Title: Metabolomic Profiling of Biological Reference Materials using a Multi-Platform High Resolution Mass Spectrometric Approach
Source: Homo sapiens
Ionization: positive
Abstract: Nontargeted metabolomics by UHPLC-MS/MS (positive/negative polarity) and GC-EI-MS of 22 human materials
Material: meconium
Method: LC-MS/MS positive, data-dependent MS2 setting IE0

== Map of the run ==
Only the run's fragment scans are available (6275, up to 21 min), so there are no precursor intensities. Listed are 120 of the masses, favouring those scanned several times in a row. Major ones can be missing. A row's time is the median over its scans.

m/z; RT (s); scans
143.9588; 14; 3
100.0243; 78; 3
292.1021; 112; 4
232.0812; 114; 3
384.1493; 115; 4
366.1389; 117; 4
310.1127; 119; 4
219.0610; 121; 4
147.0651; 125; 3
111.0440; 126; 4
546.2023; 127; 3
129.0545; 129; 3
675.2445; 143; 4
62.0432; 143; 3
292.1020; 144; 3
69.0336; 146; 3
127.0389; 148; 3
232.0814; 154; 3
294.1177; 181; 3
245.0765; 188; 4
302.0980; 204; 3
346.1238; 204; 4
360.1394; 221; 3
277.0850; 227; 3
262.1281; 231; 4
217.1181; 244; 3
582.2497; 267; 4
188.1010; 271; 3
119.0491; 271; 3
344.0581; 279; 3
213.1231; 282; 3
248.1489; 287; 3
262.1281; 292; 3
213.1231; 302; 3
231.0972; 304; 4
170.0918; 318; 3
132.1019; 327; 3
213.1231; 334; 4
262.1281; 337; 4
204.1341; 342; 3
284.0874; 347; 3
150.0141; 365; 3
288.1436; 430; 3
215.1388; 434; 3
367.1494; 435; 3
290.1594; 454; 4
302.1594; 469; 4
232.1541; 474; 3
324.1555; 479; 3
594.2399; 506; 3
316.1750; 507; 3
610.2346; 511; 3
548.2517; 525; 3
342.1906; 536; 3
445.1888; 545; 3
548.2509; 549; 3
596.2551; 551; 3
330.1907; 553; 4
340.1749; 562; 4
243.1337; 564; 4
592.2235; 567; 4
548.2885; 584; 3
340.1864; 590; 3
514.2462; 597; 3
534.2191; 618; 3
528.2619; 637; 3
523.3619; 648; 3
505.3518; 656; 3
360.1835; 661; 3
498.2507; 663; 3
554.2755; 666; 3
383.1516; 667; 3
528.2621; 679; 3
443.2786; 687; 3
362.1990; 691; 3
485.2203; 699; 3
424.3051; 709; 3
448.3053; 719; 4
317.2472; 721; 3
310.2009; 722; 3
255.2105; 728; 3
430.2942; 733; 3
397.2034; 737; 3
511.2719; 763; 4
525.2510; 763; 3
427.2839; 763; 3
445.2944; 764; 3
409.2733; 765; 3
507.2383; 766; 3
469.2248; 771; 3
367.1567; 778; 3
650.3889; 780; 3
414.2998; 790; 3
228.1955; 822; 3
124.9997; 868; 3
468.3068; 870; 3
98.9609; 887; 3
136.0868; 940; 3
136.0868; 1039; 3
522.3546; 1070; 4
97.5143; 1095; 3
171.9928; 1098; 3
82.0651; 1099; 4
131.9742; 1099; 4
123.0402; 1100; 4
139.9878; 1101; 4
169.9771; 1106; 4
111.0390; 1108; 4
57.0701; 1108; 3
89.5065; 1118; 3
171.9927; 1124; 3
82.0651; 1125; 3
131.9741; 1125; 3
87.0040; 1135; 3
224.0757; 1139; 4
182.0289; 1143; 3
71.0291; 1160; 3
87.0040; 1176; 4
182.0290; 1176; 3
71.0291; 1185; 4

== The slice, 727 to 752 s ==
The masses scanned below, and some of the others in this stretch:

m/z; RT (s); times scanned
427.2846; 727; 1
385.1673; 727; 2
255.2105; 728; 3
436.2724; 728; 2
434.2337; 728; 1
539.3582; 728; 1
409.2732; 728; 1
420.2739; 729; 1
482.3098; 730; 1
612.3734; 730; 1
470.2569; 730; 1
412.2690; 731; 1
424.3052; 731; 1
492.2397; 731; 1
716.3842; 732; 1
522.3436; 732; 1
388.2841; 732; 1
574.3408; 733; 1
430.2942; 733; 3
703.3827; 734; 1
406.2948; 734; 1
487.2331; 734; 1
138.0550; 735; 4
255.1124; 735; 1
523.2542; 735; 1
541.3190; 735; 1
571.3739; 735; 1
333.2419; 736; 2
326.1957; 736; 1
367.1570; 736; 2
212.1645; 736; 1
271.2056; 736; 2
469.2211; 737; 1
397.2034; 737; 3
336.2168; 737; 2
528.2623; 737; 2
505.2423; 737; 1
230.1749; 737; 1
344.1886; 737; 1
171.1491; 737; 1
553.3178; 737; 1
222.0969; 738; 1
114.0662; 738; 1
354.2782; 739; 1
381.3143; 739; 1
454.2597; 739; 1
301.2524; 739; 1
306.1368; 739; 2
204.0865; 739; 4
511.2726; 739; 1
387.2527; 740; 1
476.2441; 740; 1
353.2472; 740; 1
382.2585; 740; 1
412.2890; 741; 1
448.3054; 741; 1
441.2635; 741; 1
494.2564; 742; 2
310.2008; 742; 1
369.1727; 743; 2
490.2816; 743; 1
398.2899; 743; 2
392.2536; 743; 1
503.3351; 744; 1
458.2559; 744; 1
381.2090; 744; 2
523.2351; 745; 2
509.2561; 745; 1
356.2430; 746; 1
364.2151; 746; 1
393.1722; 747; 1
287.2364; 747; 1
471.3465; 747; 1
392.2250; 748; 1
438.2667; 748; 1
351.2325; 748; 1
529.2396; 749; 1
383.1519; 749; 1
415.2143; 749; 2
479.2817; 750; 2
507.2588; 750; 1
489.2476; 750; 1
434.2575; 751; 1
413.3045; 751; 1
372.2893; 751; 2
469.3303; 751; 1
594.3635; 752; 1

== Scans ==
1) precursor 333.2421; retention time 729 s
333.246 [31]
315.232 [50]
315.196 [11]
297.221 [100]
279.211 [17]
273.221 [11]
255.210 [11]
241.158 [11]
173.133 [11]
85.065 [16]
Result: Tentative: Alfaxalone (C21H32O3, [M+H]+), CC(=O)C1CCC2C3CCC4CC(O)CCC4(C)C3C(=O)CC12C, or a close isomer. Compound class: Lipids and lipid-like molecules > Steroids and steroid derivatives.
Peaks:
85.065 = C5H9O+
173.133 = C13H17+ (C8H16O3 lost)
255.210 = C19H27+ (C2H6O3 lost)
273.221 = C19H29O+ (C2H4O2 lost)
279.211 = C21H27+ (3 H2O lost)
297.221 = C21H29O+ (2 H2O lost)
315.232 = C21H31O2+ (H2O lost)
333.246 = precursor

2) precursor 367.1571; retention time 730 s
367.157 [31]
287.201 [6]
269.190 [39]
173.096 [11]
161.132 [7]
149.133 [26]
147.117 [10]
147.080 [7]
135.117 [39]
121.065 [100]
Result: Putatively boldenone sulfate (C19H26O5S, [M+H]+): C1CC2C(CCC3(C)C(OS(=O)(=O)O)CCC23)C2(C)C=CC(=O)C=C12. Belongs to Lipids and lipid-like molecules / Steroids and steroid derivatives.
Peaks:
121.065 = C8H9O+
135.117 = C10H15+
147.080 = C10H11O+
147.117 = C11H15+
149.133 = C11H17+
161.132 = C12H17+
173.096 = C12H13O+ (C7H14O4S lost)
269.190 = C19H25O+ from *C1CCC2C3CCC4=CC(=O)C=CC4(C)C3CCC12C
287.201 = C19H27O2+ from *OC1CCC2C3CCC4=CC(=O)C=CC4(C)C3CCC12C
367.157 = precursor

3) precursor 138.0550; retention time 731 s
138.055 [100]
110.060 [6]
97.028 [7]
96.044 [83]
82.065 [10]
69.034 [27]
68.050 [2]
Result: Ion formula C7H8NO2+; adduct and structure open. May be an in-source fragment. Confidence 1.00.
Peaks:
69.034 = C4H5O+ (C3H3NO lost)
82.065 = C5H8N+ (C2O2 lost)
96.044 = C5H6NO+ (C2H2O lost)
97.028 = C5H5O2+ (C2H3N lost)
110.060 = C6H8NO+ (CO lost)
138.055 = precursor

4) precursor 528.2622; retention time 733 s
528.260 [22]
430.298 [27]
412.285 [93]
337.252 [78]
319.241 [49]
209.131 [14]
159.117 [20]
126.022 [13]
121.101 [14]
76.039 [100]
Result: Likely formula C26H41NO8S ([M+H]+, ion C26H42NO8S+). Confidence 0.75. Likely class: Steroids and steroid derivatives. A better scan would help confirm this.
Peaks:
76.039 = C2H6NO2+
121.101 = C9H13+
126.022 = C2H8NO3S+
159.117 = C12H15+
209.131 = C16H17+
319.241 = C24H31+
337.252 = C24H33O+
528.260 = precursor

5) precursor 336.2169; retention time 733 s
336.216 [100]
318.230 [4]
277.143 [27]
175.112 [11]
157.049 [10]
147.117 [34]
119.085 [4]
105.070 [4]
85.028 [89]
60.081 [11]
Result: A weak lead: CAR 12:4, C19H29NO4, [M+H]+. Confidence 0.64.
Peaks:
60.081 = C3H10N+
85.028 = C4H5O2+
105.070 = C8H9+
119.085 = C9H11+
147.117 = C11H15+ (C8H15NO4 lost)
157.049 = C7H9O4+ (C12H21N lost)
175.112 = C12H15O+ (C7H15NO3 lost)
277.143 = C16H21O4+ (C3H9N lost)
336.216 = precursor

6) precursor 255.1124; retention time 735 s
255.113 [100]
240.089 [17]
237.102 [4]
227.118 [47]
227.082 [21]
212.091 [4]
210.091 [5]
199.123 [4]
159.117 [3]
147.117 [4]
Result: Likely formula C15H14N2O2 ([M+H]+, ion C15H15N2O2+). Confidence 0.90.
Peaks:
159.117 = C12H15+ (C3N2O2 lost)
199.123 = C13H15N2+ (C2O2 lost)
210.091 = C14H12NO+ (CH3NO lost)
227.082 = C13H11N2O2+ (C2H4 lost)
227.118 = C14H15N2O+ (CO lost)
237.102 = C15H13N2O+ (H2O lost)
240.089 = C14H12N2O2+•
255.113 = precursor

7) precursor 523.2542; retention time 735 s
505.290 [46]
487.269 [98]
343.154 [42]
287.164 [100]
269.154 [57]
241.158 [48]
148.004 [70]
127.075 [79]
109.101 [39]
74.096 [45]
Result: Ion formula probably C27H39O10+. Another ion of the same compound would help confirm this. Confidence 0.55.
Peaks:
109.101 = C8H13+
127.075 = C7H11O2+
241.158 = C17H21O+
269.154 = C18H21O2+
287.164 = C18H23O3+
343.154 = C20H23O5+ (C7H16O5 lost)

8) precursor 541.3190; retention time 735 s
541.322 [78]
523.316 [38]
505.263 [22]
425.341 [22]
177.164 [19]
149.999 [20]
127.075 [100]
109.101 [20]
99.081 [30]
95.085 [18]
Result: Fragments with one fitting formula: 127.075 C7H11O2+, 109.101 C8H13+, 99.081 C6H11O+, 95.085 C7H11+.

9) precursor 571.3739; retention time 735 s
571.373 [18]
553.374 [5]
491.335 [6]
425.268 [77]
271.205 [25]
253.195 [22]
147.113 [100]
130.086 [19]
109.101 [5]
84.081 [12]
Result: Likely formula C33H50N2O6 ([M+H]+, ion C33H51N2O6+). Confidence 0.75.
Peaks:
84.081 = C5H10N+
109.101 = C8H13+
130.086 = C6H12NO2+
147.113 = C6H15N2O2+
253.195 = C19H25+
271.205 = C19H27O+
425.268 = C27H37O4+ (C6H14N2O2 lost)
491.335 = C29H47O6+ (C4H4N2 lost)
571.373 = precursor

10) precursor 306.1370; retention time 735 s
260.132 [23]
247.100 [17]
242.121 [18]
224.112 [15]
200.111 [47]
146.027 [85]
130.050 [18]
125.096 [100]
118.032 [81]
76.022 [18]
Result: Likely formula C13H23NO5S ([M+H]+, ion C13H24NO5S+). Confidence 0.95. Likely class: Carboxylic acids and derivatives.
Peaks:
76.022 = C2H6NS+
118.032 = C4H8NOS+ (C9H16O4 lost)
125.096 = C8H13O+ (C5H11NO4S lost)
130.050 = C5H8NO3+ (C8H16O2S lost)
146.027 = C5H8NO2S+ (C8H16O3 lost)
200.111 = C10H18NOS+ (C3H6O4 lost)
242.121 = C12H20NO2S+ (CH2O2 + H2O lost)
247.100 = C11H19O4S+ (C2H5NO lost)
260.132 = C12H22NO3S+ (CH2O2 lost)

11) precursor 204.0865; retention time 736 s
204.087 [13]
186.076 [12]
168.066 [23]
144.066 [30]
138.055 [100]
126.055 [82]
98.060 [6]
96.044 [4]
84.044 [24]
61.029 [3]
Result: Ion formula C8H14NO5+; adduct and structure open. Confidence 1.00. Likely class: Organooxygen compounds.
Peaks:
84.044 = C4H6NO+ (C4H8O4 lost)
98.060 = C5H8NO+ (C3H6O4 lost)
126.055 = C6H8NO2+ (C2H6O3 lost)
138.055 = C7H8NO2+
144.066 = C6H10NO3+ (C2H4O2 lost)
168.066 = C8H10NO3+ (2 H2O lost)
186.076 = C8H12NO4+ (H2O lost)
204.087 = precursor

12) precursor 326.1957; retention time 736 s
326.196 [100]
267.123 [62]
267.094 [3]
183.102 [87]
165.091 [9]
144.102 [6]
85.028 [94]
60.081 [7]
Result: acylcarnitine; CAR 10:3;O; C17H27NO5; [M+H]+.
Peaks:
60.081 = C3H10N+
85.028 = C4H5O2+
144.102 = C7H14NO2+ (C10H14O3 lost)
165.091 = C10H13O2+ (C7H15NO3 lost)
183.102 = C10H15O3+ (C7H13NO2 lost)
267.123 = C14H19O5+ (C3H9N lost)
326.196 = precursor

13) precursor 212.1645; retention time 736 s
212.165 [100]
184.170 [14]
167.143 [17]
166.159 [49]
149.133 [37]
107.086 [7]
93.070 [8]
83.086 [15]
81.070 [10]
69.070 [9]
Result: Ion formula C12H22NO2+; adduct and structure open. Confidence 1.00.
Peaks:
69.070 = C5H9+ (C7H13NO2 lost)
81.070 = C6H9+ (C6H13NO2 lost)
83.086 = C6H11+ (C6H11NO2 lost)
93.070 = C7H9+ (C5H13NO2 lost)
107.086 = C8H11+ (C4H11NO2 lost)
149.133 = C11H17+ (CH5NO2 lost)
166.159 = C11H20N+ (CH2O2 lost)
167.143 = C11H19O+ (CH3NO lost)
184.170 = C11H22NO+ (CO lost)
212.165 = precursor

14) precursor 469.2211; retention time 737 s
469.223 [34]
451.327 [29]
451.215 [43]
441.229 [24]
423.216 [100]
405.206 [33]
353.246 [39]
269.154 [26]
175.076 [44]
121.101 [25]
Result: Ion formula C27H33O7+; adduct and structure open. Another ion of the same compound would help confirm this. Confidence 0.90.
Peaks:
121.101 = C9H13+
175.076 = C11H11O2+
269.154 = C18H21O2+
405.206 = C26H29O4+ (CH2O2 + H2O lost)
423.216 = C26H31O5+ (CH2O2 lost)
441.229 = C26H33O6+ (CO lost)
469.223 = precursor

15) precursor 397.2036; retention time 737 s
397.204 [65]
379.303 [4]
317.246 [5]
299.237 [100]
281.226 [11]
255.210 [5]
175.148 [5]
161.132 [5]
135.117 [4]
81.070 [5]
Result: Likely formula C21H32O5S ([M+H]+, ion C21H33O5S+). Confidence 0.84. Likely class: Steroids and steroid derivatives.
Peaks:
81.070 = C6H9+
135.117 = C10H15+
161.132 = C12H17+
175.148 = C13H19+
255.210 = C19H27+ (C2H6O5S lost)
299.237 = C21H31O+ (H2O4S lost)
317.246 = C21H33O2+ (SO3 lost)
397.204 = precursor
Possible structures for C21H32O5S [M+H]+ (probability):
CC(=O)C1=CCC2C3CCC4CC(OS(=O)(=O)O)CCC4(C)C3CCC12C (in silico): 0.09
CC(=O)C1CCC2C3CC=C4CCCC(OS(=O)(=O)O)C4(C)C3CCC12C: 0.03
not listed: 0.88

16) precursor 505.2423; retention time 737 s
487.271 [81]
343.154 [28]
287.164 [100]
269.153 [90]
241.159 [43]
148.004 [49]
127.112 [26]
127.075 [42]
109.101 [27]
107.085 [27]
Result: Ion formula probably C27H37O9+. Confidence 0.80.
Peaks:
107.085 = C8H11+
109.101 = C8H13+
127.075 = C7H11O2+
127.112 = C8H15O+
241.159 = C17H21O+
269.153 = C18H21O2+
287.164 = C18H23O3+
343.154 = C20H23O5+ (C7H14O4 lost)

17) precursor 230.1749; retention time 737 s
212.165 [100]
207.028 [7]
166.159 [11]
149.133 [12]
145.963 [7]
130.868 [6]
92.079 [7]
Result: Likely formula C12H23NO3 ([M+H]+, ion C12H24NO3+). Confidence 0.97.
Peaks:
149.133 = C11H17+
166.159 = C11H20N+ (CH2O2 + H2O lost)
212.165 = C12H22NO2+ (H2O lost)

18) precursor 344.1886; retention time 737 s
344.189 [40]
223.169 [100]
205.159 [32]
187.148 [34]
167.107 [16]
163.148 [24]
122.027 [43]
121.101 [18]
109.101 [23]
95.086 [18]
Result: Likely formula C17H29NO4S ([M+H]+, ion C17H30NO4S+). Confidence 0.85. Likely class: Carboxylic acids and derivatives.
Peaks:
95.086 = C7H11+
109.101 = C8H13+
121.101 = C9H13+
122.027 = C3H8NO2S+
163.148 = C12H19+ (C5H11NO4S lost)
167.107 = C10H15O2+ (C7H15NO2S lost)
187.148 = C14H19+
205.159 = C14H21O+ (C3H9NO3S lost)
223.169 = C14H23O2+ (C3H7NO2S lost)
344.189 = precursor

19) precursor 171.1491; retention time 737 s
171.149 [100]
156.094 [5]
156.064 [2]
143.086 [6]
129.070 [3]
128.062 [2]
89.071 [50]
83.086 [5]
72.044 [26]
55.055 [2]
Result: Likely formula C9H18N2O ([M+H]+, ion C9H19N2O+). Confidence 0.90.
Peaks:
72.044 = C3H6NO+ (C6H13N lost)
83.086 = C6H11+ (C3H8N2O lost)
89.071 = C3H9N2O+ (C6H10 lost)
171.149 = precursor
Possible structures for C9H18N2O [M+H]+ (probability):
3-Cyclohexyl-1,1-dimethylurea, CN(C)C(=O)NC1CCCCC1: 0.36
not listed: 0.64

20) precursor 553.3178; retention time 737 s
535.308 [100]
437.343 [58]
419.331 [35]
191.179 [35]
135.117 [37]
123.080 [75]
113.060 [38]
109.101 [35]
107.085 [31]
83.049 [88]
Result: Ion formula probably C30H49O7S+. Confidence 0.58.
Peaks:
83.049 = C5H7O+
107.085 = C8H11+
109.101 = C8H13+
113.060 = C6H9O2+
123.080 = C8H11O+
135.117 = C10H15+
191.179 = C14H23+
437.343 = C27H49O2S+ (C3O5 lost)
535.308 = C30H47O6S+ (H2O lost)

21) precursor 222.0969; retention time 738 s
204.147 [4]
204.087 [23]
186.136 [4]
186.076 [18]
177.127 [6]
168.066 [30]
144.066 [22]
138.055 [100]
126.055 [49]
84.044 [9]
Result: Level 2: N-acetylglucosamine | C8H15NO6 | [M+H]+ | CC(=O)NC1C(O)OC(CO)C(O)C1O Could also be N-Acetyl-D-Mannosamine (CC(O)=NC(C=O)C(O)C(O)C(O)CO). (Organic oxygen compounds / Organooxygen compounds).
Peaks:
84.044 = C4H6NO+ (C4H10O5 lost)
126.055 = C6H8NO2+
138.055 = C7H8NO2+
144.066 = C6H10NO3+ (C2H6O3 lost)
168.066 = C8H10NO3+ (3 H2O lost)
186.076 = C8H12NO4+ (2 H2O lost)
204.087 = C8H14NO5+ (H2O lost)

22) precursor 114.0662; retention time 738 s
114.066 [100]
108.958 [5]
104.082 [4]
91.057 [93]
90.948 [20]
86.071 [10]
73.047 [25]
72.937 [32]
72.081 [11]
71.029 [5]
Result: Ion formula probably C4H8N3O+. The call may need more than this one scan. Much of the strong signal is not assigned to this ion.

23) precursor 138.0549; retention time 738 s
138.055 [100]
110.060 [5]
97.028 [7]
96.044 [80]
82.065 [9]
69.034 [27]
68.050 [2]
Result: Ion formula C7H8NO2+; adduct and structure open. May be an in-source fragment. Confidence 1.00.
Peaks:
69.034 = C4H5O+ (C3H3NO lost)
82.065 = C5H8N+ (C2O2 lost)
96.044 = C5H6NO+ (C2H2O lost)
97.028 = C5H5O2+ (C2H3N lost)
110.060 = C6H8NO+ (CO lost)
138.055 = precursor

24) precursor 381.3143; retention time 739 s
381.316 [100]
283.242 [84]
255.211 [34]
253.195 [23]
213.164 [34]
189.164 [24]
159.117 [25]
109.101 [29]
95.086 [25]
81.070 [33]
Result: Ion formula C27H41O+; adduct and structure open. Confidence 0.99. Likely class: Steroids and steroid derivatives.
Peaks:
81.070 = C6H9+
95.086 = C7H11+
109.101 = C8H13+
159.117 = C12H15+
189.164 = C14H21+ (C13H20O lost)
213.164 = C16H21+ (C11H20O lost)
253.195 = C19H25+ (C8H16O lost)
255.211 = C19H27+ (C8H14O lost)
283.242 = C21H31+ (C6H10O lost)
381.316 = precursor

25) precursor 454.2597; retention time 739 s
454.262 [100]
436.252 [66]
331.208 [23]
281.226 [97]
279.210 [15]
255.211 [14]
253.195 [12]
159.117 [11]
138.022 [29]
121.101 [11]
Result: Likely formula C24H39NO5S ([M+H]+, ion C24H40NO5S+). Confidence 0.94. Likely class: Steroids and steroid derivatives.
Peaks:
121.101 = C9H13+
138.022 = C3H8NO3S+
159.117 = C12H15+
253.195 = C19H25+
255.211 = C19H27+ (C5H13NO5S lost)
279.210 = C21H27+
281.226 = C21H29+
331.208 = C21H31OS+ (C3H9NO4 lost)
436.252 = C24H38NO4S+ (H2O lost)
454.262 = precursor

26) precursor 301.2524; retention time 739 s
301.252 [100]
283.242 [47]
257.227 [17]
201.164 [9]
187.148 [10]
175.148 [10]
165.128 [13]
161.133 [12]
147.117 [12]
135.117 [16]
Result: Ion formula C21H33O+; adduct and structure open. Confidence 1.00. Likely class: Steroids and steroid derivatives.
Peaks:
135.117 = C10H15+ (C11H18O lost)
147.117 = C11H15+ (C10H18O lost)
161.133 = C12H17+ (C9H16O lost)
165.128 = C11H17O+ (C10H16 lost)
175.148 = C13H19+ (C8H14O lost)
187.148 = C14H19+ (C7H14O lost)
201.164 = C15H21+ (C6H12O lost)
257.227 = C19H29+ (C2H4O lost)
283.242 = C21H31+ (H2O lost)
301.252 = precursor

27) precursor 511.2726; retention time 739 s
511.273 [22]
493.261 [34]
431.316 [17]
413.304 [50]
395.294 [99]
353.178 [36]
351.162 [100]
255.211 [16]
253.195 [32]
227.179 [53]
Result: Ion formula probably C27H43O7S+. Confidence 0.76.
Peaks:
227.179 = C17H23+
253.195 = C19H25+
255.211 = C19H27+
351.162 = C19H27O4S+ (C8H16O3 lost)
353.178 = C19H29O4S+ (C8H14O3 lost)
413.304 = C27H41O3+ (H2O4S lost)
431.316 = C27H43O4+ (SO3 lost)
493.261 = C27H41O6S+ (H2O lost)
511.273 = precursor

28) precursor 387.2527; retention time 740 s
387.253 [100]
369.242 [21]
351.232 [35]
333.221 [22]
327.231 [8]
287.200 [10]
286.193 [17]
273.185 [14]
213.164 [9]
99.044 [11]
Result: Ion formula C24H35O4+; adduct and structure open. Confidence 0.99. Likely class: Steroids and steroid derivatives.
Peaks:
99.044 = C5H7O2+
213.164 = C16H21+ (C8H14O4 lost)
273.185 = C18H25O2+ (C6H10O2 lost)
286.193 = C19H26O2+•
287.200 = C19H27O2+ (C5H8O2 lost)
327.231 = C22H31O2+ (C2H4O2 lost)
333.221 = C24H29O+ (3 H2O lost)
351.232 = C24H31O2+ (2 H2O lost)
369.242 = C24H33O3+ (H2O lost)
387.253 = precursor

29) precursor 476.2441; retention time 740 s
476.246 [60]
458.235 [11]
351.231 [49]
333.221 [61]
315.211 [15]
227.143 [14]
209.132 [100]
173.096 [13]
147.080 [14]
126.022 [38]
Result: Likely formula C24H39NO5S ([M+Na]+, ion C24H39NNaO5S+). Confidence 0.87. Likely class: Steroids and steroid derivatives. Another ion of the same compound would help confirm this.
Peaks:
126.022 = C2H8NO3S+
147.080 = C10H11O+
173.096 = C12H13O+
227.143 = C16H19O+
315.211 = C19H32NaS+ (C5H7NO5 lost)
333.221 = C19H34NaOS+ (C5H5NO4 lost)
351.231 = C19H36NaO2S+ (C5H3NO3 lost)
476.246 = precursor

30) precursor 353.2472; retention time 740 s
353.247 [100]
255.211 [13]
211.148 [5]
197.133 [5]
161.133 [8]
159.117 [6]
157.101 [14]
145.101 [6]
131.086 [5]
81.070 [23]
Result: Ion formula C24H33O2+; adduct and structure open. Confidence 1.00. Likely class: Steroids and steroid derivatives.
Peaks:
81.070 = C6H9+
131.086 = C10H11+
145.101 = C11H13+
157.101 = C12H13+ (C12H20O2 lost)
159.117 = C12H15+ (C12H18O2 lost)
161.133 = C12H17+ (C12H16O2 lost)
197.133 = C15H17+ (C9H16O2 lost)
211.148 = C16H19+ (C8H14O2 lost)
255.211 = C19H27+ (C5H6O2 lost)
353.247 = precursor

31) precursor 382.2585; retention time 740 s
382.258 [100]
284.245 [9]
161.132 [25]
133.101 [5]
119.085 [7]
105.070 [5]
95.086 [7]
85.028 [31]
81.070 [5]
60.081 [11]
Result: acylcarnitine; CAR 14:3;O; C21H35NO5; [M+H]+. Only the carbons, unsaturation and extra oxygens of the chain are known.
Peaks:
60.081 = C3H10N+
81.070 = C6H9+
85.028 = C4H5O2+
95.086 = C7H11+
105.070 = C8H9+
119.085 = C9H11+
133.101 = C10H13+
161.132 = C12H17+
382.258 = precursor

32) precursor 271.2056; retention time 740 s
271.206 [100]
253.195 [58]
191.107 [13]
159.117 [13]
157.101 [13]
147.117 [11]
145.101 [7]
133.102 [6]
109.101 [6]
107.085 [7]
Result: Ion formula C19H27O+; adduct and structure open. Confidence 1.00. Likely class: Steroids and steroid derivatives.
Peaks:
107.085 = C8H11+ (C11H16O lost)
109.101 = C8H13+ (C11H14O lost)
133.102 = C10H13+ (C9H14O lost)
145.101 = C11H13+ (C8H14O lost)
147.117 = C11H15+ (C8H12O lost)
157.101 = C12H13+ (C7H14O lost)
159.117 = C12H15+ (C7H12O lost)
253.195 = C19H25+ (H2O lost)
271.206 = precursor

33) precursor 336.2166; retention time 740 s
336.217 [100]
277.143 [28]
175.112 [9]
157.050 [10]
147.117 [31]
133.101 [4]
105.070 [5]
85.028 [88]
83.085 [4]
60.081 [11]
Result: Ion formula C19H30NO4+; adduct and structure open. Confidence 1.00. Likely class: Fatty Acyls.
Peaks:
60.081 = C3H10N+
83.085 = C6H11+
85.028 = C4H5O2+
105.070 = C8H9+
133.101 = C10H13+
147.117 = C11H15+ (C8H15NO4 lost)
157.050 = C7H9O4+ (C12H21N lost)
175.112 = C12H15O+ (C7H15NO3 lost)
277.143 = C16H21O4+ (C3H9N lost)
336.217 = precursor

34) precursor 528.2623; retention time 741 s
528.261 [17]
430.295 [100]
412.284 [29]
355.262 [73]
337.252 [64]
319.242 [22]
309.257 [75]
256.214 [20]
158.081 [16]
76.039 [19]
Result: Likely formula C26H41NO8S ([M+H]+, ion C26H42NO8S+). Confidence 0.80. Likely class: Steroids and steroid derivatives.
Peaks:
76.039 = C2H6NO2+
158.081 = C7H12NO3+
309.257 = C23H33+
319.242 = C24H31+
337.252 = C24H33O+
355.262 = C24H35O2+ (C2H7NO6S lost)
430.295 = C26H40NO4+ (H2O4S lost)
528.261 = precursor
Possible structures for C26H41NO8S [M+H]+ (probability):
CC(CCC(=O)NCC(=O)O)C1CCC2C3CCC4CC(OS(=O)(=O)O)CCC4(C)C3CC(=O)C12C (in silico): 0.12
not listed: 0.88

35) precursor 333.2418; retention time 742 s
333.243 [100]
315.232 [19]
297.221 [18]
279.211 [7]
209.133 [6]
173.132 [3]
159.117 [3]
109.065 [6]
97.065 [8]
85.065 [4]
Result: Tentatively Alfaxalone, CC(=O)C1CCC2C3CCC4CC(O)CCC4(C)C3C(=O)CC12C or a related isomer (C21H32O3, [M+H]+). Confidence 0.67. Likely class: Steroids and steroid derivatives.
Peaks:
85.065 = C5H9O+
97.065 = C6H9O+
109.065 = C7H9O+
159.117 = C12H15+ (C9H18O3 lost)
173.132 = C13H17+ (C8H16O3 lost)
279.211 = C21H27+ (3 H2O lost)
297.221 = C21H29O+ (2 H2O lost)
315.232 = C21H31O2+ (H2O lost)
333.243 = precursor
Possible structures for C21H32O3 [M+H]+ (probability):
Alfaxalone, CC(=O)C1CCC2C3CCC4CC(O)CCC4(C)C3C(=O)CC12C: 0.28
CC(=O)C1CCC2C3CCC4CC(O)CCC4(C)C3C3OC3C12C: 0.07
CC(=O)C1CCC2C3CCC4CC(O)CCC4(C)C34OC4CC12C: 0.05
CC1OC2C(=O)C3C(CCC4CC(O)CCC43C)C3CCC1C23C: 0.05
CC(=O)C1CCC2C3CCC4CCC(O)CC4(C)C3C(=O)CC12C: 0.05
not listed: 0.50

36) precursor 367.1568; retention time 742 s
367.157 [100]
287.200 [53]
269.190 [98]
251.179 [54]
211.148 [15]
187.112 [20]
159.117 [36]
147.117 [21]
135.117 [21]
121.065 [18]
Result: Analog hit: 19-nortestosterone sulfate | CC12CCC3C4CCC(=O)C=C4CCC3C1CCC2OS(=O)(=O)O | [M+H]+ | delta +12.0000 | +C. Formula C19H26O5S, [M+H]+. Treat the relationship as a lead only.
Peaks:
121.065 = C8H9O+
135.117 = C10H15+
147.117 = C11H15+
159.117 = C12H15+
187.112 = C13H15O+ (C6H12O4S lost)
211.148 = C16H19+ (C3H8O5S lost)
269.190 = C19H25O+ (H2O4S lost)
287.200 = C19H27O2+ (SO3 lost)
367.157 = precursor

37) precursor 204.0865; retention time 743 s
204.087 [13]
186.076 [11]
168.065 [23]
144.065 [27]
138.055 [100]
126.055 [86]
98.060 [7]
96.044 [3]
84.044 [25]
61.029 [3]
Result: Ion formula C8H14NO5+; adduct and structure open. Confidence 1.00. Likely class: Organooxygen compounds.
Peaks:
84.044 = C4H6NO+ (C4H8O4 lost)
98.060 = C5H8NO+ (C3H6O4 lost)
126.055 = C6H8NO2+ (C2H6O3 lost)
138.055 = C7H8NO2+
144.065 = C6H10NO3+ (C2H4O2 lost)
168.065 = C8H10NO3+ (2 H2O lost)
186.076 = C8H12NO4+ (H2O lost)
204.087 = precursor

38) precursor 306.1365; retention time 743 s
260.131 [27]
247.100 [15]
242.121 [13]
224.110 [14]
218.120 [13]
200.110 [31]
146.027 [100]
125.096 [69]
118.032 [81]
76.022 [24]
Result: Likely formula C13H23NO5S ([M+H]+, ion C13H24NO5S+). Confidence 0.94. Likely class: Carboxylic acids and derivatives.
Peaks:
76.022 = C2H6NS+
118.032 = C4H8NOS+ (C9H16O4 lost)
125.096 = C8H13O+ (C5H11NO4S lost)
146.027 = C5H8NO2S+ (C8H16O3 lost)
200.110 = C10H18NOS+ (C3H6O4 lost)
218.120 = C10H20NO2S+ (C3H4O3 lost)
224.110 = C12H18NOS+
242.121 = C12H20NO2S+ (CH2O2 + H2O lost)
247.100 = C11H19O4S+ (C2H5NO lost)
260.131 = C12H22NO3S+ (CH2O2 lost)

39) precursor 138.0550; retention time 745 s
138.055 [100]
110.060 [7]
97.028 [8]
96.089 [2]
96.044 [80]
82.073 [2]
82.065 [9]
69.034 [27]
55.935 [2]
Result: Ion formula C7H8NO2+; adduct and structure open. May be an in-source fragment. Confidence 1.00.
Peaks:
69.034 = C4H5O+ (C3H3NO lost)
82.065 = C5H8N+ (C2O2 lost)
96.044 = C5H6NO+ (C2H2O lost)
97.028 = C5H5O2+ (C2H3N lost)
110.060 = C6H8NO+ (CO lost)
138.055 = precursor

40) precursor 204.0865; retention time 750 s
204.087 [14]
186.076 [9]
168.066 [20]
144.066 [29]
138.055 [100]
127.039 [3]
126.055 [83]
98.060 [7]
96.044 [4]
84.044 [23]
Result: Ion formula C8H14NO5+; adduct and structure open. Confidence 1.00. Likely class: Organooxygen compounds.
Peaks:
84.044 = C4H6NO+ (C4H8O4 lost)
98.060 = C5H8NO+ (C3H6O4 lost)
126.055 = C6H8NO2+ (C2H6O3 lost)
138.055 = C7H8NO2+
144.066 = C6H10NO3+ (C2H4O2 lost)
168.066 = C8H10NO3+ (2 H2O lost)
186.076 = C8H12NO4+ (H2O lost)
204.087 = precursor

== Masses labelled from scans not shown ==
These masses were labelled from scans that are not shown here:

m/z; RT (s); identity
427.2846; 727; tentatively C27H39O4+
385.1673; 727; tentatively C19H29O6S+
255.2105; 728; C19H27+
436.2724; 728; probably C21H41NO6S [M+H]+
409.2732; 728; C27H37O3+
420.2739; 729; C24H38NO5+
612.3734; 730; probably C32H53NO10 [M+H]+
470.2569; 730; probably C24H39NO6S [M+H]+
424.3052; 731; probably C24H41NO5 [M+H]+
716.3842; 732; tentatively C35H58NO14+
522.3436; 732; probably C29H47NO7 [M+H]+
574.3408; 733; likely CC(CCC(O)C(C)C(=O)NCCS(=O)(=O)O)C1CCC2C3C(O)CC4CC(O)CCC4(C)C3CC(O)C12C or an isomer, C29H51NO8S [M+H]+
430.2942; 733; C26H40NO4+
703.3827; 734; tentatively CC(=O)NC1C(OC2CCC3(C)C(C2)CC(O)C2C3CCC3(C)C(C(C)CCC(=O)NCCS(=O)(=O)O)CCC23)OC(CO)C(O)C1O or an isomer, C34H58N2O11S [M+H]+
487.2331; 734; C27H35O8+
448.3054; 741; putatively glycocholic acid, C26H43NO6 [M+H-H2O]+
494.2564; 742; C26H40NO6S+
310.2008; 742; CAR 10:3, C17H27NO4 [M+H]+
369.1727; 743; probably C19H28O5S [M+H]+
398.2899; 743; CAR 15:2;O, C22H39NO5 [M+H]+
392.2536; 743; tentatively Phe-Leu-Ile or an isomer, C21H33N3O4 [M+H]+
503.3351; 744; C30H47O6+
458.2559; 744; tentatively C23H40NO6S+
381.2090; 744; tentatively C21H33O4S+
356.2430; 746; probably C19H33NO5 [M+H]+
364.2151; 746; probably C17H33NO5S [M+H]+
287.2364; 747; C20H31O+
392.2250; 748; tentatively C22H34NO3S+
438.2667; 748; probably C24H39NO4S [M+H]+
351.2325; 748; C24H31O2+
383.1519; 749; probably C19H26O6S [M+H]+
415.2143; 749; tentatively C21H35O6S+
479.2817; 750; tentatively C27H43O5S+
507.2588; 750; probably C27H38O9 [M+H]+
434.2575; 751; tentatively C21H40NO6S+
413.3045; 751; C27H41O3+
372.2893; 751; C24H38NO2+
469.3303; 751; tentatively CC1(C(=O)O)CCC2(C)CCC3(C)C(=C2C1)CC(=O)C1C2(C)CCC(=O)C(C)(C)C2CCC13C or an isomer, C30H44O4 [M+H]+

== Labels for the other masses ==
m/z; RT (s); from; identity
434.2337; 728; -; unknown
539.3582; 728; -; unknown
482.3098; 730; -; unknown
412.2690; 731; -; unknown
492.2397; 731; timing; probably [M+Na]+ of the molecule that gives 470.2569 (C24H39NO6S)
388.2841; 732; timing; probably [M+H-2H2O]+ of the molecule that gives 424.3052 (C24H41NO5)
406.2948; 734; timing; probably [M+H-H2O]+ of the molecule that gives 424.3052 (C24H41NO5)
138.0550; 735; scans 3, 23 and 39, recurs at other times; C7H8NO2+ (perhaps background, or a peak's tail)
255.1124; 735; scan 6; probably C15H14N2O2 [M+H]+
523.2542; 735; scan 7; tentatively C27H39O10+
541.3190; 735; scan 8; unknown
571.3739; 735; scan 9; probably C33H50N2O6 [M+H]+
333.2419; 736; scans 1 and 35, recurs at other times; tentatively Alfaxalone or an isomer, C21H32O3 [M+H]+ (perhaps background, or a peak's tail)
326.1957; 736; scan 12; CAR 10:3;O, C17H27NO5 [M+H]+
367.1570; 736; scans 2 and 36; putatively boldenone sulfate, C19H26O5S [M+H]+
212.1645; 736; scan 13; C12H22NO2+
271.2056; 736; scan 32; C19H27O+
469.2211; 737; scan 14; probably C27H33O7+
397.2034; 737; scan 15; probably C21H32O5S [M+H]+
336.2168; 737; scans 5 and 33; tentatively CAR 12:4, C19H29NO4 [M+H]+
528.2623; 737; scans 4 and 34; probably C26H41NO8S [M+H]+
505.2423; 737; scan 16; tentatively C27H37O9+
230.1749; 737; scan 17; probably C12H23NO3 [M+H]+
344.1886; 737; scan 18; probably C17H29NO4S [M+H]+
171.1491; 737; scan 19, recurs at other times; probably C9H18N2O [M+H]+ (perhaps background, or a peak's tail)
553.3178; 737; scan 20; tentatively C30H49O7S+
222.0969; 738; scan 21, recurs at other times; putatively N-acetylglucosamine or an isomer, C8H15NO6 [M+H]+ (perhaps background, or a peak's tail)
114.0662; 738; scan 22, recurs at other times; tentatively C4H8N3O+ (the spectrum may be mixed) (perhaps background, or a peak's tail)
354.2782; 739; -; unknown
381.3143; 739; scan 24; C27H41O+
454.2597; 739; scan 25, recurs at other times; probably C24H39NO5S [M+H]+ (perhaps background, or a peak's tail)
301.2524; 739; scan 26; C21H33O+
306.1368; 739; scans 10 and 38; probably C13H23NO5S [M+H]+
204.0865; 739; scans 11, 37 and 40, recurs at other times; C8H14NO5+ (perhaps background, or a peak's tail)
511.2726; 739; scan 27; tentatively C27H43O7S+
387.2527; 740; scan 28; C24H35O4+
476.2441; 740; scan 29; probably C24H39NO5S [M+Na]+
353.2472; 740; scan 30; C24H33O2+
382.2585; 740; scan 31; CAR 14:3;O, C21H35NO5 [M+H]+
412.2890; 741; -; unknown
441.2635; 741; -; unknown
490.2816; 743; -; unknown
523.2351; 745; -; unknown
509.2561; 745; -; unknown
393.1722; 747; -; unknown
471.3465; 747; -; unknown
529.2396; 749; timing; probably [M+Na]+ of the molecule that gives 507.2588 (C27H38O9)
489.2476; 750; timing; probably [M+H-H2O]+ of the molecule that gives 507.2588 (C27H38O9)
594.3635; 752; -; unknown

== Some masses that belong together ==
- At 730 s, 2 masses probably come from one molecule, C24H39NO6S: 470.2569 [M+H]+ and 492.2397 [M+Na]+.
- At 731 s, 3 masses probably come from one molecule, C24H41NO5: 424.3052 [M+H]+, 406.2948 [M+H-H2O]+ and 388.2841 [M+H-2H2O]+.
- At 750 s, 3 masses probably come from one molecule, C27H38O9: 507.2588 [M+H]+, 529.2396 [M+Na]+ and 489.2476 [M+H-H2O]+.